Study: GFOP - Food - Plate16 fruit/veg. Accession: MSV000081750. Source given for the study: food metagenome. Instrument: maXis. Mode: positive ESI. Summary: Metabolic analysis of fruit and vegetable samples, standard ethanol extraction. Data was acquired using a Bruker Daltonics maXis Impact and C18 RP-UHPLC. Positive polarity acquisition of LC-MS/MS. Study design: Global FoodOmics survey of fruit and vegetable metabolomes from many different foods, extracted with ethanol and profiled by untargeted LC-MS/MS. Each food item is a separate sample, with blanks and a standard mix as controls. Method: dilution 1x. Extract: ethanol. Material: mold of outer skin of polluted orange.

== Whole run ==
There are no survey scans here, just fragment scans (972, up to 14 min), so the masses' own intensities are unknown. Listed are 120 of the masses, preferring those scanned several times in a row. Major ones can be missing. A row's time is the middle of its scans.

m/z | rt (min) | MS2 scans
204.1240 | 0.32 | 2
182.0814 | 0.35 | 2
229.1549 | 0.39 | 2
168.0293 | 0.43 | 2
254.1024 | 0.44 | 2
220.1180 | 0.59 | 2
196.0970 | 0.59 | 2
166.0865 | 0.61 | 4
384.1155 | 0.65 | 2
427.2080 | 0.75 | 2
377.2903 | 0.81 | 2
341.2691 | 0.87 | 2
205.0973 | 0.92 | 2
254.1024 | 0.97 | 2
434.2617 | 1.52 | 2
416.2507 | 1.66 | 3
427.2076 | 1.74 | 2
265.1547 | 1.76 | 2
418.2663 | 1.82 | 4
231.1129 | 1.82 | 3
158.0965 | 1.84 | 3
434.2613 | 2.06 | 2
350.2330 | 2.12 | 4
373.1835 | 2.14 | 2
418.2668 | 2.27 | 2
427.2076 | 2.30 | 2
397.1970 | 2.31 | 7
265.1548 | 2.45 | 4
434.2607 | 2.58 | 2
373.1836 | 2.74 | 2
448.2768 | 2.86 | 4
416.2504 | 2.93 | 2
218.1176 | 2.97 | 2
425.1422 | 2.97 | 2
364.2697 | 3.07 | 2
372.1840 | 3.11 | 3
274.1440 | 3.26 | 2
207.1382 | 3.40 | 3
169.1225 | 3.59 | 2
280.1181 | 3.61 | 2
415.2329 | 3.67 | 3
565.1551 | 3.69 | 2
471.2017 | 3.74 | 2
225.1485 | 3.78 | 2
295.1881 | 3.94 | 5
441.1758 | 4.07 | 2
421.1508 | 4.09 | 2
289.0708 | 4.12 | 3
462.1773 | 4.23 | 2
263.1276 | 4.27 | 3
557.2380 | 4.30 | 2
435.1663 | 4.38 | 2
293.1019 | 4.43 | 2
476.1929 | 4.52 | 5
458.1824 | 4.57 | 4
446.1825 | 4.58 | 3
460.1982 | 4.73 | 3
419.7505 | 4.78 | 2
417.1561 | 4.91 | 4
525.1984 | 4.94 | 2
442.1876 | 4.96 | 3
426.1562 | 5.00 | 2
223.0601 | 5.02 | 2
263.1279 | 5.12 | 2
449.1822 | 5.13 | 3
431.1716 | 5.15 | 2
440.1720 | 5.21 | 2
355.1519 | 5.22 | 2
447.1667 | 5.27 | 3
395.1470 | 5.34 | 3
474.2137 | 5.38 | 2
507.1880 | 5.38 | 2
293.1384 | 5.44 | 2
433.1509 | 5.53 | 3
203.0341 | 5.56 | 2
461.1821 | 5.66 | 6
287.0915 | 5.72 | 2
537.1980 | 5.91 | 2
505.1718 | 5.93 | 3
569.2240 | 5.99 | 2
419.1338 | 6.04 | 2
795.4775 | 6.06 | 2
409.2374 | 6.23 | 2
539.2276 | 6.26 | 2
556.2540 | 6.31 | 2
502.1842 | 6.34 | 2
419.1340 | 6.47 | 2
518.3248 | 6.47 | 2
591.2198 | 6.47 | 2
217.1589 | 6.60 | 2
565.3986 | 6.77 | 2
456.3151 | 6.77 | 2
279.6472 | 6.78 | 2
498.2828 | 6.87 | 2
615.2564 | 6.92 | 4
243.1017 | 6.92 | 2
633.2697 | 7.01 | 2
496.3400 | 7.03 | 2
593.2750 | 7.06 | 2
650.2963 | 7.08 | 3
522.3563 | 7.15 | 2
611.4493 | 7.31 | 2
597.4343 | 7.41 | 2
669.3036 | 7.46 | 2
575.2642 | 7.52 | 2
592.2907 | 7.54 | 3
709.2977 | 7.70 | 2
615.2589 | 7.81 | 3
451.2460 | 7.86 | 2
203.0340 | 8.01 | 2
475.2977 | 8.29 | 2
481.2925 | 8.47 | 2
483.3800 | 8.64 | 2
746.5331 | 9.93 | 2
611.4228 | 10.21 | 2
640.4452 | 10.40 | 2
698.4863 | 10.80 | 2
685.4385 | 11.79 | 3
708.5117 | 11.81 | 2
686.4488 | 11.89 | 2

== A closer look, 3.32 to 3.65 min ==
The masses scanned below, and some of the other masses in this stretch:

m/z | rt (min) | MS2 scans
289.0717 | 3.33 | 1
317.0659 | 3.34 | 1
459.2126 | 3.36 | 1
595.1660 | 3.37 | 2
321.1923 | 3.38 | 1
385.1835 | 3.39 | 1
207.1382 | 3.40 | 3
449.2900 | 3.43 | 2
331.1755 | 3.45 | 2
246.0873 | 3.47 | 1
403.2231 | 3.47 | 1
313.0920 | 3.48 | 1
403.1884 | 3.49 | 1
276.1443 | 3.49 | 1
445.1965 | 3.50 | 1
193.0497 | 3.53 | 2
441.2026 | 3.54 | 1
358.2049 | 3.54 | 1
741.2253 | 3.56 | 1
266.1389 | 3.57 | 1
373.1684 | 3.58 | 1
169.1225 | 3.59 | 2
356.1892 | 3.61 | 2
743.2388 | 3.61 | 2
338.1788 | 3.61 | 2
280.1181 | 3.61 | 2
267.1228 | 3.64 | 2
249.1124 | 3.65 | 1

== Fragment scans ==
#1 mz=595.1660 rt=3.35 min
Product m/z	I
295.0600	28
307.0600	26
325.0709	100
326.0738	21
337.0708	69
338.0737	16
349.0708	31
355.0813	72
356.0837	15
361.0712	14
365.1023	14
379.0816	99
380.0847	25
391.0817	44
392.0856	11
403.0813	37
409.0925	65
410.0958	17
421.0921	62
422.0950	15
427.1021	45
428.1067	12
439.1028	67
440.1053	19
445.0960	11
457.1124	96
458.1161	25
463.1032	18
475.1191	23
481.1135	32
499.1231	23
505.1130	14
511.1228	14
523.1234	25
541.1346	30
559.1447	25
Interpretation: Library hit: Vicenin 2; C27H30O15; [M+H]+; O=c1cc(-c2ccc(O)cc2)oc2c(C3OC(CO)C(O)C(O)C3O)c(O)c(C3OC(CO)C(O)C(O)C3O)c(O)c12. Could also be 5,7-dihydroxy-3-(4-hydroxyphenyl)-6,8-bis[3,4,5-trihydroxy-6-(hydroxymethyl)oxan-2-yl]chromen-4-one (O=c1c(-c2ccc(O)cc2)coc2c(C3OC(CO)C(O)C(O)C3O)c(O)c(C3OC(CO)C(O)C(O)C3O)c(O)c12). (Flavonoids).
Annotated peaks: m/z 295.0600 C17H11O5+; m/z 307.0600 C18H11O5+; m/z 325.0709 C18H13O6+; m/z 337.0708 C19H13O6+; m/z 355.0813 C19H15O7+; m/z 365.1023 C21H17O6+; m/z 427.1021 C22H19O9+; m/z 457.1124 C23H21O10+; m/z 463.1032 C25H19O9+; m/z 481.1135 C25H21O10+; m/z 499.1231 C25H23O11+; m/z 511.1228 C26H23O11+; m/z 523.1234 C27H23O11+; m/z 541.1346 C27H25O12+ (3 H2O lost); m/z 559.1447 C27H27O13+ (2 H2O lost)

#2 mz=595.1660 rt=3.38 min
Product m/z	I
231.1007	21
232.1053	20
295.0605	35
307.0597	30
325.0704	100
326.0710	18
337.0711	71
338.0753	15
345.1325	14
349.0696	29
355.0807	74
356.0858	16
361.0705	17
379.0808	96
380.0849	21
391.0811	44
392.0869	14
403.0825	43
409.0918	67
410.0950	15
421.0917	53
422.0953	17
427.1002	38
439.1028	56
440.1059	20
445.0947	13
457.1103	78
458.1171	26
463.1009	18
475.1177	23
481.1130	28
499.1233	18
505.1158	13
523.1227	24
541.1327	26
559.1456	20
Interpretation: [M+H]+, C27H30O15, o1c(-c2ccc(O)cc2)cc(=O)c2c(O)c(C3OC(CO)C(O)C(O)C3O)c(O)c(C3OC(CO)C(O)C(O)C3O)c12, Vicenin 2 [level 2] The isomer 5,7-dihydroxy-3-(4-hydroxyphenyl)-6,8-bis[3,4,5-trihydroxy-6-(hydroxymethyl)oxan-2-yl]chromen-4-one (O=c1c(-c2ccc(O)cc2)coc2c(C3OC(CO)C(O)C(O)C3O)c(O)c(C3OC(CO)C(O)C(O)C3O)c(O)c12) fits about as well. (Flavonoids).
Annotated peaks: m/z 295.0605 C17H11O5+; m/z 307.0597 C18H11O5+; m/z 325.0704 C18H13O6+; m/z 337.0711 C19H13O6+; m/z 355.0807 C19H15O7+; m/z 463.1009 C25H19O9+; m/z 481.1130 C25H21O10+; m/z 499.1233 C25H23O11+; m/z 523.1227 C27H23O11+; m/z 541.1327 C27H25O12+ (3 H2O lost); m/z 559.1456 C27H27O13+ (2 H2O lost)

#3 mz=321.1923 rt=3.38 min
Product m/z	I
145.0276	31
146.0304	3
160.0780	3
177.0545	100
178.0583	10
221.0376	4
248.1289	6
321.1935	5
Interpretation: C16H25N4O3+; most likely C16H24N4O3 as [M+H]+. No structure assigned.
Annotated peaks: m/z 145.0276 C9H5O2+; m/z 177.0545 C10H9O3+; m/z 248.1289 C14H18NO3+ (C2H7N3 lost); m/z 321.1935 C16H25N4O3+ (precursor)
Chance of each structure for C16H24N4O3 [M+H]+: CN=C(N)NCCCCNC(=O)C=Cc1ccc(O)c(OC)c1 (in silico), p=0.20; something else, p=0.80

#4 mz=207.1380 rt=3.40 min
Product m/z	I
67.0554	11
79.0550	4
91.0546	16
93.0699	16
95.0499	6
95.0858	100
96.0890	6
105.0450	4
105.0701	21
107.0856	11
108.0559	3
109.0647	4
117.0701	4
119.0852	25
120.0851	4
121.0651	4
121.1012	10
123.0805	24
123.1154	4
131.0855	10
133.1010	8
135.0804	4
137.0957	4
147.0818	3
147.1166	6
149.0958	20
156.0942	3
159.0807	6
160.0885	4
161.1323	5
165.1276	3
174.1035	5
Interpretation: Ion formula C13H19O2+; adduct and structure open.
Annotated peaks: m/z 79.0550 C6H7+; m/z 91.0546 C7H7+; m/z 93.0699 C7H9+; m/z 95.0499 C6H7O+; m/z 95.0858 C7H11+; m/z 105.0701 C8H9+; m/z 107.0856 C8H11+; m/z 109.0647 C7H9O+ (C6H10O lost); m/z 117.0701 C9H9+ (C4H10O2 lost); m/z 119.0852 C9H11+ (C4H8O2 lost); m/z 121.0651 C8H9O+ (C5H10O lost); m/z 121.1012 C9H13+ (C4H6O2 lost); m/z 123.0805 C8H11O+ (C5H8O lost); m/z 131.0855 C10H11+ (C3H8O2 lost); m/z 133.1010 C10H13+ (C3H6O2 lost); m/z 147.1166 C11H15+ (C2H4O2 lost); m/z 149.0958 C10H13O+ (C3H6O lost); m/z 159.0807 C11H11O+; m/z 161.1323 C12H17+ (CH2O2 lost)

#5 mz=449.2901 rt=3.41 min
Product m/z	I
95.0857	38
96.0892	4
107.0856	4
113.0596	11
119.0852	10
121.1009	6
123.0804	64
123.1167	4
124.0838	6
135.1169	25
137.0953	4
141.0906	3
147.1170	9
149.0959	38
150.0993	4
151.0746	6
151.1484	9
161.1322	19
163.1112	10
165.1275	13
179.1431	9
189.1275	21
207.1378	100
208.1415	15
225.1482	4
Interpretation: Ion formula C26H41O6+; adduct and structure open.
Annotated peaks: m/z 95.0857 C7H11+; m/z 113.0596 C6H9O2+; m/z 119.0852 C9H11+; m/z 121.1009 C9H13+; m/z 123.0804 C8H11O+; m/z 135.1169 C10H15+; m/z 147.1170 C11H15+; m/z 149.0959 C10H13O+; m/z 151.0746 C9H11O2+; m/z 151.1484 C11H19+; m/z 161.1322 C12H17+; m/z 163.1112 C11H15O+; m/z 165.1275 C11H17O+; m/z 179.1431 C12H19O+; m/z 189.1275 C13H17O+; m/z 207.1378 C13H19O2+; m/z 225.1482 C13H21O3+

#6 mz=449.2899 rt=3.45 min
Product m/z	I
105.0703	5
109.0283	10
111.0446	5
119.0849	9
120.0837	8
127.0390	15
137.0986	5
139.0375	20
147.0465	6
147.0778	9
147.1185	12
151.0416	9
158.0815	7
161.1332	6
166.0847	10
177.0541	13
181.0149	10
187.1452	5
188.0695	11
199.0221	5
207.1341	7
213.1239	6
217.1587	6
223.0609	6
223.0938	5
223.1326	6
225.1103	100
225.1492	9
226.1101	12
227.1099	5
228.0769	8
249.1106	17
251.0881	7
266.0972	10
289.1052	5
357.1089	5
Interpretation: Ion formula C26H41O6+; adduct and structure open. A better scan would help confirm this.

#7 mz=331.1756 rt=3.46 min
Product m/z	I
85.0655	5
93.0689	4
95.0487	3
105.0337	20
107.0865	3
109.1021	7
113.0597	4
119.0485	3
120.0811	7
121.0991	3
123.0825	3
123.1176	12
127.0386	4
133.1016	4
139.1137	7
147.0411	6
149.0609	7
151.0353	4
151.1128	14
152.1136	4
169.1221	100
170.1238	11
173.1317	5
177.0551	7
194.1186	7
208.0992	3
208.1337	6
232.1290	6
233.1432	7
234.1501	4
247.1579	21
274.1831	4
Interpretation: C16H27O7+; most likely C16H26O7 as [M+H]+. No structure assigned.
Annotated peaks: m/z 85.0655 C5H9O+; m/z 93.0689 C7H9+; m/z 105.0337 C7H5O+; m/z 109.1021 C8H13+; m/z 113.0597 C6H9O2+; m/z 123.1176 C9H15+; m/z 127.0386 C6H7O3+; m/z 133.1016 C10H13+; m/z 169.1221 C10H17O2+; m/z 173.1317 C13H17+; m/z 177.0551 C10H9O3+
Chance of each structure for C16H26O7 [M+H]+: 10-Hydroxyfenchone glucoside, CC1(C)C(=O)C2(COC3OC(CO)C(O)C(O)C3O)CCC1C2, p=0.05; Schizonepetoside A, CC(=COC1OC(CO)C(O)C(O)C1O)C1CCC(C)CC1=O, p=0.04; 6-Hydroxyfenchone glucoside, CC1(C)C(=O)C2(C)CC1CC2OC1OC(CO)C(O)C(O)C1O, p=0.04; something else, p=0.87

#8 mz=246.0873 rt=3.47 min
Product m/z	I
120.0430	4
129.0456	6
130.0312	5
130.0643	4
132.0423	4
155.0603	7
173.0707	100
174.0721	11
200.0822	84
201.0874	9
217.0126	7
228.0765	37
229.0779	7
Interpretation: C12H12N3O3+; most likely C12H11N3O3 as [M+H]+. No structure assigned.
Annotated peaks: m/z 129.0456 C8H5N2+; m/z 155.0603 C10H7N2+ (C2H5NO3 lost); m/z 173.0707 C10H9N2O+ (C2H3NO2 lost); m/z 200.0822 C11H10N3O+ (CH2O2 lost); m/z 228.0765 C12H10N3O2+ (H2O lost)

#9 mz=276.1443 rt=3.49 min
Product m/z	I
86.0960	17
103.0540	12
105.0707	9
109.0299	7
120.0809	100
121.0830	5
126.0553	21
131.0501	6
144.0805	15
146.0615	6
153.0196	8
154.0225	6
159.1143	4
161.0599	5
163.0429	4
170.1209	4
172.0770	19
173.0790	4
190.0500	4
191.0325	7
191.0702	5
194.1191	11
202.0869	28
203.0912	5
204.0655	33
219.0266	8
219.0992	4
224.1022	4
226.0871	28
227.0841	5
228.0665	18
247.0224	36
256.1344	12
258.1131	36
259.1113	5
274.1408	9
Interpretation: Tentative composition C12H22NO6+.

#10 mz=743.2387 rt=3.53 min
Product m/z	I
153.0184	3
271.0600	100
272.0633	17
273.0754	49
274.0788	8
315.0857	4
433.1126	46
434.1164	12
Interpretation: C33H43O19+; most likely C33H42O19 as [M+H]+. No structure assigned.
Annotated peaks: m/z 271.0600 C15H11O5+; m/z 273.0754 C15H13O5+; m/z 433.1126 C21H21O10+
Chance of each structure for C33H42O19 [M+H]+: CC1OC(OCC2OC(Oc3cc(O)c4c(c3)OC(c3ccc(OC5OC(CO)C(O)C(O)C5O)cc3)CC4=O)C(O)C(O)C2O)C(O)C(O)C1O, p=0.08; CC1OC(OC2C(Oc3cc(O)c4c(c3)OC(c3ccc(O)cc3)CC4=O)OC(COC3OC(CO)C(O)C(O)C3O)C(O)C2O)C(O)C(O)C1O (in silico), p=0.08; CC1OC(OC2C(Oc3cc(O)c4c(c3)OC(c3ccc(O)cc3)CC4=O)OC(CO)C(O)C2O)C(O)C(O)C1OC1OC(CO)C(O)C(O)C1O, p=0.06; CC1OC(OC2C(Oc3cc(O)c4c(c3)OC(c3ccc(OC5OC(CO)C(O)C(O)C5O)cc3)CC4=O)OC(CO)C(O)C2O)C(O)C(O)C1O, p=0.04; something else, p=0.74

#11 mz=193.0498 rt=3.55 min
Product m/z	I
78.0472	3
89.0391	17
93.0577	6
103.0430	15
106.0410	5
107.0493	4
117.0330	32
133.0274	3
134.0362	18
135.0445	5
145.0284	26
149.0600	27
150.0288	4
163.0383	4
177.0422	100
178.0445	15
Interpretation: Ion formula C10H9O4+; adduct and structure open. Much of the strong signal is not assigned to this ion.

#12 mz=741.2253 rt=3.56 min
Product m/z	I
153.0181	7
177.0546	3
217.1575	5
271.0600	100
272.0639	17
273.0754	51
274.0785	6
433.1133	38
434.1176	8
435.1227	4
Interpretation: Ion formula C33H41O19+; adduct and structure open.
Annotated peaks: m/z 153.0181 C7H5O4+; m/z 271.0600 C15H11O5+; m/z 273.0754 C15H13O5+; m/z 433.1133 C21H21O10+
Chance of each structure for C33H41O19 [M]+: Pelargonidin 3-robinobioside-5-glucoside, CC1OC(OCC2OC(Oc3cc4c(OC5OC(CO)C(O)C(O)C5O)cc(O)cc4[o+]c3-c3ccc(O)cc3)C(O)C(O)C2O)C(O)C(O)C1O, p=0.10; CC1OC(OCC2OC(Oc3cc4c(O)cc(OC5OC(CO)C(O)C(O)C5O)cc4[o+]c3-c3ccc(O)cc3)C(O)C(O)C2O)C(O)C(O)C1O, p=0.03; something else, p=0.87

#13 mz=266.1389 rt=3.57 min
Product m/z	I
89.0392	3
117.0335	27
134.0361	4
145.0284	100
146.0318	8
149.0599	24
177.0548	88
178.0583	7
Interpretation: Ion formula C14H20NO4+; adduct and structure open. Class: Cinnamic acids and derivatives.
Annotated peaks: m/z 117.0335 C8H5O+; m/z 145.0284 C9H5O2+; m/z 149.0599 C9H9O2+; m/z 177.0548 C10H9O3+ (C4H11NO lost)

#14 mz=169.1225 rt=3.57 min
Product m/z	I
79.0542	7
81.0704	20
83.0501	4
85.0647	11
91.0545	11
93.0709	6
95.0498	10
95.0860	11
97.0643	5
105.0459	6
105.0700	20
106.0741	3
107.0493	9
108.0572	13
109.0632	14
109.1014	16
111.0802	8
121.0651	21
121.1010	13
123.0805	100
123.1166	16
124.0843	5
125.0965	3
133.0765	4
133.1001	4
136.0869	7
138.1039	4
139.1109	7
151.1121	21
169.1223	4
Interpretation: Ion formula C10H17O2+; adduct and structure open. Possibly formed in the source.
Annotated peaks: m/z 79.0542 C6H7+ (C4H10O2 lost); m/z 81.0704 C6H9+ (C4H8O2 lost); m/z 85.0647 C5H9O+ (C5H8O lost); m/z 91.0545 C7H7+; m/z 95.0498 C6H7O+ (C4H10O lost); m/z 95.0860 C7H11+ (C3H6O2 lost); m/z 97.0643 C6H9O+ (C4H8O lost); m/z 105.0700 C8H9+; m/z 107.0493 C7H7O+; m/z 108.0572 C7H8O+•; m/z 109.1014 C8H13+ (C2H4O2 lost); m/z 111.0802 C7H11O+ (C3H6O lost); m/z 121.0651 C8H9O+; m/z 121.1010 C9H13+ (CH4O2 lost); m/z 123.0805 C8H11O+ (C2H6O lost); m/z 123.1166 C9H15+ (CH2O2 lost); m/z 139.1109 C9H15O+ (CH2O lost); m/z 151.1121 C10H15O+ (H2O lost); m/z 169.1223 C10H17O2+ (precursor)

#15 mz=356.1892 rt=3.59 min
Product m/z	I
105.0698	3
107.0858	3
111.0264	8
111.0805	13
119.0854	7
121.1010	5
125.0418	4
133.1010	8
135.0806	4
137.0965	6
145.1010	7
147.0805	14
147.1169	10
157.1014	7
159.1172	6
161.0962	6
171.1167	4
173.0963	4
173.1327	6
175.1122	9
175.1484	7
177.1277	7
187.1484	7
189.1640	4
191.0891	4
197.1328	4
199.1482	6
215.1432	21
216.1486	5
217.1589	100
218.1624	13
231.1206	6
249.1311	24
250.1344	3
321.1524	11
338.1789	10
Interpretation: Ion formula C18H30NO4S+; adduct and structure open.
Annotated peaks: m/z 111.0264 C6H7S+; m/z 111.0805 C7H11O+; m/z 119.0854 C9H11+; m/z 121.1010 C9H13+; m/z 125.0418 C7H9S+; m/z 133.1010 C10H13+; m/z 135.0806 C9H11O+; m/z 137.0965 C9H13O+; m/z 145.1010 C11H13+; m/z 147.0805 C10H11O+; m/z 147.1169 C11H15+; m/z 157.1014 C12H13+; m/z 159.1172 C12H15+; m/z 161.0962 C11H13O+; m/z 173.1327 C13H17+; m/z 175.1122 C12H15O+; m/z 175.1484 C13H19+; m/z 177.1277 C12H17O+; m/z 187.1484 C14H19+; m/z 189.1640 C14H21+; m/z 191.0891 C12H15S+; m/z 199.1482 C15H19+; m/z 215.1432 C15H19O+; m/z 217.1589 C15H21O+; m/z 231.1206 C15H19S+; m/z 249.1311 C15H21OS+; m/z 321.1524 C18H25O3S+ (H2O + NH3 lost); m/z 338.1789 C18H28NO3S+ (H2O lost)

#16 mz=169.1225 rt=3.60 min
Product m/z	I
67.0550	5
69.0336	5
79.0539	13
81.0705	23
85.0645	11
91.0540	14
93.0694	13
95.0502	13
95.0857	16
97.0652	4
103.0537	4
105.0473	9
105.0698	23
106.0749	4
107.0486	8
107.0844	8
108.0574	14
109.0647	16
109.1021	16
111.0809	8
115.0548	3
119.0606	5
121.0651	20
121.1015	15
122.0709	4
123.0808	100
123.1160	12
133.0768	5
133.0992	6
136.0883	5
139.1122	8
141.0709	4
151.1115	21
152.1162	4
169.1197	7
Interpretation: C10H17O2+; most likely C10H16O2 as [M+H]+. No structure assigned.
Annotated peaks: m/z 67.0550 C5H7+; m/z 69.0336 C4H5O+; m/z 79.0539 C6H7+ (C4H10O2 lost); m/z 81.0705 C6H9+ (C4H8O2 lost); m/z 85.0645 C5H9O+ (C5H8O lost); m/z 91.0540 C7H7+; m/z 93.0694 C7H9+ (C3H8O2 lost); m/z 95.0857 C7H11+ (C3H6O2 lost); m/z 97.0652 C6H9O+ (C4H8O lost); m/z 105.0698 C8H9+; m/z 107.0486 C7H7O+; m/z 108.0574 C7H8O+•; m/z 109.0647 C7H9O+ (C3H8O lost); m/z 109.1021 C8H13+ (C2H4O2 lost); m/z 111.0809 C7H11O+ (C3H6O lost); m/z 121.0651 C8H9O+; m/z 121.1015 C9H13+ (CH4O2 lost); m/z 123.0808 C8H11O+ (C2H6O lost); m/z 123.1160 C9H15+ (CH2O2 lost); m/z 139.1122 C9H15O+ (CH2O lost); m/z 151.1115 C10H15O+ (H2O lost)
Chance of each structure for C10H16O2 [M+H]+: 4-(hydroxymethyl)-3,5,5-trimethylcyclohex-2-en-1-one, CC1=CC(=O)CC(C)(C)C1CO, p=0.35; 5-(hydroxymethyl)-2,3,4,4-tetramethylcyclopent-2-en-1-one, CC1=C(C)C(C)(C)C(CO)C1=O, p=0.04; CC(C)C1=CC(=O)C(C)C1CO, p=0.03; something else, p=0.58

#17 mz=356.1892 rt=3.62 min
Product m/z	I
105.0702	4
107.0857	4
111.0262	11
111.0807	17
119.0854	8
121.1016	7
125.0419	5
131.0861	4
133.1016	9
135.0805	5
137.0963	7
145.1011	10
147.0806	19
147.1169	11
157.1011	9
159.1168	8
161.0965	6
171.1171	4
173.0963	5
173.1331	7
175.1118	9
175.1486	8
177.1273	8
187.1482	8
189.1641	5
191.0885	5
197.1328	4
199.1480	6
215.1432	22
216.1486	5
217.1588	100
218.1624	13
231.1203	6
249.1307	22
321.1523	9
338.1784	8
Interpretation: Ion formula C18H30NO4S+; adduct and structure open.
Annotated peaks: m/z 105.0702 C8H9+; m/z 107.0857 C8H11+; m/z 111.0262 C6H7S+; m/z 111.0807 C7H11O+; m/z 119.0854 C9H11+; m/z 121.1016 C9H13+; m/z 125.0419 C7H9S+; m/z 131.0861 C10H11+; m/z 133.1016 C10H13+; m/z 135.0805 C9H11O+; m/z 137.0963 C9H13O+; m/z 145.1011 C11H13+; m/z 147.0806 C10H11O+; m/z 147.1169 C11H15+; m/z 157.1011 C12H13+; m/z 159.1168 C12H15+; m/z 161.0965 C11H13O+; m/z 171.1171 C13H15+; m/z 173.0963 C12H13O+; m/z 173.1331 C13H17+; m/z 175.1118 C12H15O+; m/z 175.1486 C13H19+; m/z 177.1273 C12H17O+; m/z 187.1482 C14H19+; m/z 189.1641 C14H21+; m/z 191.0885 C12H15S+; m/z 197.1328 C15H17+; m/z 199.1480 C15H19+; m/z 215.1432 C15H19O+; m/z 217.1588 C15H21O+; m/z 231.1203 C15H19S+; m/z 249.1307 C15H21OS+; m/z 321.1523 C18H25O3S+ (H2O + NH3 lost); m/z 338.1784 C18H28NO3S+ (H2O lost)

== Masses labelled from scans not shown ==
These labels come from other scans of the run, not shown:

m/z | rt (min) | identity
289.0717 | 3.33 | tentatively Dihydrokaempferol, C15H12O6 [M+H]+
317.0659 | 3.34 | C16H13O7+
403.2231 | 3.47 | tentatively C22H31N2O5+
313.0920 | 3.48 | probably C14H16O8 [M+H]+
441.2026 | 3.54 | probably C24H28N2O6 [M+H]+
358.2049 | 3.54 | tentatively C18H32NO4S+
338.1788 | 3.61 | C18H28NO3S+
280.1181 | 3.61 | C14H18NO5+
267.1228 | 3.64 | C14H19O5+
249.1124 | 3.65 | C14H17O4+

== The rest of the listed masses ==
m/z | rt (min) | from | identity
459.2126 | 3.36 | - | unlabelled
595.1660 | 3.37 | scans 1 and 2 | putatively Vicenin 2 or an isomer, C27H30O15 [M+H]+
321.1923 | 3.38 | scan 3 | probably C16H24N4O3 [M+H]+
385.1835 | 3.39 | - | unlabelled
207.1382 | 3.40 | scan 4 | C13H19O2+
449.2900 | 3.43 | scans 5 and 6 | C26H41O6+
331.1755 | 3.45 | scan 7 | probably C16H26O7 [M+H]+
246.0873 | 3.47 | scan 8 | probably C12H11N3O3 [M+H]+
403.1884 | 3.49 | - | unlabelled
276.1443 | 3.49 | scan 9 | tentatively C12H22NO6+
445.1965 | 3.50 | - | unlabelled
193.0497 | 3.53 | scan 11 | probably C10H9O4+ (the spectrum may be mixed)
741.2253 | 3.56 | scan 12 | C33H41O19+
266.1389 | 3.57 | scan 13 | C14H20NO4+
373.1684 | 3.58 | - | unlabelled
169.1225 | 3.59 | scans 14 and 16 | probably C10H16O2 [M+H]+
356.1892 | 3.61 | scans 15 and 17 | C18H30NO4S+
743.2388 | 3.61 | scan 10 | probably C33H42O19 [M+H]+